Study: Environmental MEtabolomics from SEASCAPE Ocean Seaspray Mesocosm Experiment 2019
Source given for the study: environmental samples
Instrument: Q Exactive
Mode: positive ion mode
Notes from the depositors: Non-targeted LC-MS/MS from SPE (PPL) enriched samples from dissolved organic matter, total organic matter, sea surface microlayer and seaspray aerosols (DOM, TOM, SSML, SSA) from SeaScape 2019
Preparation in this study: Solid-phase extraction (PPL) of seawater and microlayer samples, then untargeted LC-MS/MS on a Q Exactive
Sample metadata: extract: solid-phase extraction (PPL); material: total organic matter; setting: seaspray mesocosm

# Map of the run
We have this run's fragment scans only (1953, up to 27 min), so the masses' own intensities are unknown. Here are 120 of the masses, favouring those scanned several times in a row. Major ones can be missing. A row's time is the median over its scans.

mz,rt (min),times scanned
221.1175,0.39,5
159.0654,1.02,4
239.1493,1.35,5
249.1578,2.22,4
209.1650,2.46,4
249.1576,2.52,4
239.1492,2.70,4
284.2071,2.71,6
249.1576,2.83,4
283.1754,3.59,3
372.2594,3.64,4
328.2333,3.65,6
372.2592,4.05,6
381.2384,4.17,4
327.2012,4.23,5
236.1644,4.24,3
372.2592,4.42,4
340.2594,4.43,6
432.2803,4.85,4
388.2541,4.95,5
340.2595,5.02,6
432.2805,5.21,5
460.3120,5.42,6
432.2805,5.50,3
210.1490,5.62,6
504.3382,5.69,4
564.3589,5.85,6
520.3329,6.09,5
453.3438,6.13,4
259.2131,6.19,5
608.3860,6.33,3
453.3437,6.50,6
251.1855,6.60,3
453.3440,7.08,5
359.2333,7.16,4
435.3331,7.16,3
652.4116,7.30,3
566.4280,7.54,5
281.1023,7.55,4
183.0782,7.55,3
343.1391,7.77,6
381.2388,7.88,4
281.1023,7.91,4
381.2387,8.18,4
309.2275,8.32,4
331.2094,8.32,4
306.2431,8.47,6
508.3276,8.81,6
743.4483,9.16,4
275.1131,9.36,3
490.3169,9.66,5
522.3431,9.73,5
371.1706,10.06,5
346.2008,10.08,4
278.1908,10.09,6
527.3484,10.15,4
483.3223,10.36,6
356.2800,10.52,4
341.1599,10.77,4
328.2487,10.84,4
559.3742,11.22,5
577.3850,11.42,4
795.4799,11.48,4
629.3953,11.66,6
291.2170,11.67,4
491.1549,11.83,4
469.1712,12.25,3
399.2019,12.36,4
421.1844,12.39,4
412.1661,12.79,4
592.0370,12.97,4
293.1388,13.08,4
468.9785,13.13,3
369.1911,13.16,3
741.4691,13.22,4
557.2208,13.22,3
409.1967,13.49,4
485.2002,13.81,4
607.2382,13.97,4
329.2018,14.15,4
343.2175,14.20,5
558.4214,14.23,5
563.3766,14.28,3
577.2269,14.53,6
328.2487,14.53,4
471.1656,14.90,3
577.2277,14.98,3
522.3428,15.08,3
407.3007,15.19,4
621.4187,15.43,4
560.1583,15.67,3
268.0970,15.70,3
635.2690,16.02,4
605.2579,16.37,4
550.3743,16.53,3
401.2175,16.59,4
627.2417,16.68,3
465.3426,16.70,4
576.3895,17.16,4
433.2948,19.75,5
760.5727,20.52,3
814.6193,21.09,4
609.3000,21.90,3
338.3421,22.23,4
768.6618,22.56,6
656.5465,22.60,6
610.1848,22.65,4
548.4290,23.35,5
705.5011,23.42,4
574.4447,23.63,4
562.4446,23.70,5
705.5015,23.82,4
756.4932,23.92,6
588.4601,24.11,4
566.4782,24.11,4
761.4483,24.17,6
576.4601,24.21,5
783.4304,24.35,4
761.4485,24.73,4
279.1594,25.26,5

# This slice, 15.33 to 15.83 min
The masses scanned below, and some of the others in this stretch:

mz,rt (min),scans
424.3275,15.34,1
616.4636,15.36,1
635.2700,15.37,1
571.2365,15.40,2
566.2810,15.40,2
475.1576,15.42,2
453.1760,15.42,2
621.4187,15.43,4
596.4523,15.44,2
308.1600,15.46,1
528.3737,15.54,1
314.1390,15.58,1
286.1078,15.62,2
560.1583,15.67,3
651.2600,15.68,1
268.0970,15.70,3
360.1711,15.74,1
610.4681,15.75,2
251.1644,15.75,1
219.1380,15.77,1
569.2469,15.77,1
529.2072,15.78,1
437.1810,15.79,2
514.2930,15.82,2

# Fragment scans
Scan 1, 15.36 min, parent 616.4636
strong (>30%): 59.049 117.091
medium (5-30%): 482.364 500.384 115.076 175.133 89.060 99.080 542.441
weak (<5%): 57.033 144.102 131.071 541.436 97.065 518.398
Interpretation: Likely PPG (10), CC(O)COC(C)COC(C)COC(C)COC(C)COC(C)COC(C)COC(C)COC(C)COC(C)CO (C30H62O11, [M+NH4]+). Estimated probability 0.77. Class: Organooxygen compounds.
Possible structures for C30H62O11 [M+NH4]+ (probability): PPG (10), CC(O)COC(C)COC(C)COC(C)COC(C)COC(C)COC(C)COC(C)COC(C)COC(C)CO 0.77 | CC(O)COC(C)COC(C)COC(C)COC(C)COCC(C)OCC(C)OCC(C)OCC(C)OCC(C)O 0.06 | something else 0.17

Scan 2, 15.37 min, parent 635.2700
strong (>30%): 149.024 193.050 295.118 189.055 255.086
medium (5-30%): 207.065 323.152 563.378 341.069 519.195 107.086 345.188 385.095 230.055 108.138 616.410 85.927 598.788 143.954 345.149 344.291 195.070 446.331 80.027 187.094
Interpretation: Likely formula C32H42O13 ([M+H]+, ion C32H43O13+). This ion alone may not settle the call. Estimated probability 0.76.

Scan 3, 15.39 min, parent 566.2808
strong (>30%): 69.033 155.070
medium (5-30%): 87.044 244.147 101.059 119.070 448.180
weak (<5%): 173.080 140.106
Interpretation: Likely formula C25H40O13 ([M+NH4]+, ion C25H44NO13+). Estimated probability 0.98.
Possible structures for C25H40O13 [M+NH4]+ (probability): COC(=O)CC(C)OC(=O)CC(C)OC(=O)CC(C)OC(=O)CC(C)OC(=O)CC(C)OC(=O)CC(C)O (in silico) 0.20 | something else 0.80

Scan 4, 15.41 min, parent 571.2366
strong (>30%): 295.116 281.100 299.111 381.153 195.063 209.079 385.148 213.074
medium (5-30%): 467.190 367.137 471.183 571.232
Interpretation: Comes out with scan 3, and together they fit one molecule, C25H40O13, as [M+NH4]+ there and [M+Na]+ here. That would make the ion C25H40NaO13+.
Possible structures for C25H40O13 [M+Na]+ (probability): COC(=O)CC(C)OC(=O)CC(C)OC(=O)CC(C)OC(=O)CC(C)OC(=O)CC(C)OC(=O)CC(C)O (in silico) 0.18 | CCC(O)C(=O)OC(CC)C(=O)OC(CC)C(=O)OC(CC)C(=O)OC(CC)C(=O)OC(CC)C(=O)OC 0.04 | something else 0.78

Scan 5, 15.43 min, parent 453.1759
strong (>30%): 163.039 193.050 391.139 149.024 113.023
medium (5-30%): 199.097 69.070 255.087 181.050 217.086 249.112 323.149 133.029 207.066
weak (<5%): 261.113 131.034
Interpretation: Likely formula C22H28O10 ([M+H]+, ion C22H29O10+). Estimated probability 0.96.

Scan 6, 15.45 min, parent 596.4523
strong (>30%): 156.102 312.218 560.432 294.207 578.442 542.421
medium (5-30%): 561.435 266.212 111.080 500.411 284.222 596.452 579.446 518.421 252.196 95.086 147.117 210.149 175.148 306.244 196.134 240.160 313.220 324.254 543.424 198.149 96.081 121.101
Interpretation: Ion formula C34H62NO7+; adduct and structure open. Estimated probability 0.91.

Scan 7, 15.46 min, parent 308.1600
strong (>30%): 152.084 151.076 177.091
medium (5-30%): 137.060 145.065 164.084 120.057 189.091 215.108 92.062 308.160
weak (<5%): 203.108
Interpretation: Small ions: 151.076 C9H11O2+. Ranked ion formulas (unconfirmed): C15H22N3O4+ 0.12. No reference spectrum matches.

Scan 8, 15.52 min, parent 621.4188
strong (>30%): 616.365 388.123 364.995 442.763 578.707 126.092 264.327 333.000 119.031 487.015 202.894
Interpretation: Comes out with scan 1, and together they fit one molecule, C30H62O11, as [M+NH4]+ there and [M+Na]+ here. That would make the ion C30H62NaO11+.

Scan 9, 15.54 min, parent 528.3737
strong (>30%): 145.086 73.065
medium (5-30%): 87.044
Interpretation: Likely formula C25H50O10 ([M+NH4]+, ion C25H54NO10+). Estimated probability 0.84.

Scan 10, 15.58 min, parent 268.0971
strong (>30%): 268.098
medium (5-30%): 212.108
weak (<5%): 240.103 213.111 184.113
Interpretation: Ion formula C16H14NO3+; adduct and structure open. Estimated probability 0.99.

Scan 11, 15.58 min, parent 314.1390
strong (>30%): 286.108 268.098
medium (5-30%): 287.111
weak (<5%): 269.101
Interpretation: Mass differences fit C2H4 to 286.108, C2H6O to 268.098. Likely Coumarin 314, CCOC(=O)c1cc2cc3c4c(c2oc1=O)CCCN4CCC3 (C18H19NO4, [M+H]+). Estimated probability 0.86.
Possible structures for C18H19NO4 [M+H]+ (probability): Coumarin 314, CCOC(=O)c1cc2cc3c4c(c2oc1=O)CCCN4CCC3 0.86 | something else 0.14

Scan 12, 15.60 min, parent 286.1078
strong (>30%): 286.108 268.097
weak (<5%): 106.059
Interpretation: Mass differences fit H2O to 268.097. Tentatively Coumarin 343, O=C(O)c1cc2cc3c4c(c2oc1=O)CCCN4CCC3 (C16H15NO4, [M+H]+). A better scan would help confirm this. Estimated probability 0.66.
Possible structures for C16H15NO4 [M+H]+ (probability): Coumarin 343, O=C(O)c1cc2cc3c4c(c2oc1=O)CCCN4CCC3 0.66 | something else 0.34

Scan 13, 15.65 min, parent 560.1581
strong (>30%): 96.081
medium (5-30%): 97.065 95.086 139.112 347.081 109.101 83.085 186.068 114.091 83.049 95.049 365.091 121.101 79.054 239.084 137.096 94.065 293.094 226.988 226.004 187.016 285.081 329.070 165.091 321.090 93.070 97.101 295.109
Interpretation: Small ions: 139.112 C9H15O+, 109.101 C8H13+, 97.065 C6H9O+, 96.081 C6H10N+, 95.086 C7H11+. Formula: undetermined. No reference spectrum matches.

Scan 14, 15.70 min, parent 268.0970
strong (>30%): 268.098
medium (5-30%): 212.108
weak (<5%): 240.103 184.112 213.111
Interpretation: Ion formula C16H14NO3+; adduct and structure open. Estimated probability 0.99. Class: Coumarins and derivatives.

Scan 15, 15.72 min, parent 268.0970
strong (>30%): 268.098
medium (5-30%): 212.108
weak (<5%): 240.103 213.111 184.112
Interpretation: Ion formula C16H14NO3+; adduct and structure open. Estimated probability 0.99.

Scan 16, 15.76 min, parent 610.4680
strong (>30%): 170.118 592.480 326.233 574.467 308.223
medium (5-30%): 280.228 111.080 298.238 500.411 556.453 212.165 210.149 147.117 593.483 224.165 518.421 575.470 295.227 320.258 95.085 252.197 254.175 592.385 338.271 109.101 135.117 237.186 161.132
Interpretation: Tentative composition C35H64NO7+. Estimated probability 0.63.

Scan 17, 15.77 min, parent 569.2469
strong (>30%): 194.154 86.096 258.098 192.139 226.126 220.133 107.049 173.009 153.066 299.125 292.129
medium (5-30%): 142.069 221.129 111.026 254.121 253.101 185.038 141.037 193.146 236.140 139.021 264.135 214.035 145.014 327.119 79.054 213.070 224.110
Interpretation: Likely formula C26H40N4O6S2 ([M+H]+, ion C26H41N4O6S2+). Estimated probability 0.78.

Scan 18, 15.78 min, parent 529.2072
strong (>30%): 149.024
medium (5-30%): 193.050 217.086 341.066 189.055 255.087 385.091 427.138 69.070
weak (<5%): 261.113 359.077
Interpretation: Tentative composition C28H33O10+. Estimated probability 0.75.

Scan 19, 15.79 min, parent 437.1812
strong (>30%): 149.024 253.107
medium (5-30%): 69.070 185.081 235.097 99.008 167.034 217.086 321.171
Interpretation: Ion formula C22H29O9+; adduct and structure open. Estimated probability 0.94.
Possible structures for C22H28O9 [M+H]+ (probability): CC(C)(CO)COC(=O)c1ccc(C(=O)OCC(C)(C)COC(=O)C=CC(=O)O)cc1 (in silico) 0.13 | something else 0.87

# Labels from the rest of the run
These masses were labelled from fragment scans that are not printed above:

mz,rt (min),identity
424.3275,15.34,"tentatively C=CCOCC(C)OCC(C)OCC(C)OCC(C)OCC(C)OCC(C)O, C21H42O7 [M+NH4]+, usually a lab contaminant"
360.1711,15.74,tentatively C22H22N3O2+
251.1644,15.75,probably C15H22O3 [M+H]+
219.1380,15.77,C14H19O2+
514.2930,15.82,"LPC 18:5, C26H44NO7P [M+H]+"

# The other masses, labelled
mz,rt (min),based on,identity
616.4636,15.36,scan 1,"likely PPG (10), C30H62O11 [M+NH4]+, usually a lab contaminant"
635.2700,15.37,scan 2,probably C32H42O13 [M+H]+
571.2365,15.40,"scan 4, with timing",probably [M+Na]+ of the molecule that gives 566.2810 (C25H40O13)
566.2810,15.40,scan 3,probably C25H40O13 [M+NH4]+
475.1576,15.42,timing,probably [M+Na]+ of the molecule that gives 453.1760 (C22H28O10)
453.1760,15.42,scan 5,probably C22H28O10 [M+H]+
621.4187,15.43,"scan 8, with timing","probably [M+Na]+ of the molecule that gives 616.4636 (likely PPG (10)), usually a lab contaminant"
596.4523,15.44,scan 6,C34H62NO7+
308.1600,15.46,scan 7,unassigned
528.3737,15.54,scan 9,probably C25H50O10 [M+NH4]+
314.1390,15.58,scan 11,"likely Coumarin 314, C18H19NO4 [M+H]+, usually a lab contaminant"
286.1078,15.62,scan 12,"tentatively Coumarin 343, C16H15NO4 [M+H]+, usually a lab contaminant"
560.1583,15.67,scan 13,unassigned
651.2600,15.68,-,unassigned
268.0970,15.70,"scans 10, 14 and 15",C16H14NO3+
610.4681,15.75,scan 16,tentatively C35H64NO7+
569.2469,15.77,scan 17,probably C26H40N4O6S2 [M+H]+
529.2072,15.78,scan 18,tentatively C28H33O10+
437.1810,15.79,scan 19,C22H29O9+

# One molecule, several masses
- At 15.36 min, 2 masses probably come from one molecule, likely PPG (10) (C30H62O11), usually a lab contaminant: 616.4636 [M+NH4]+ and 621.4187 [M+Na]+.
- At 15.40 min, 2 masses probably come from one molecule, C25H40O13: 566.2810 [M+NH4]+ and 571.2365 [M+Na]+.
- At 15.42 min, 2 masses probably come from one molecule, C22H28O10: 453.1760 [M+H]+ and 475.1576 [M+Na]+.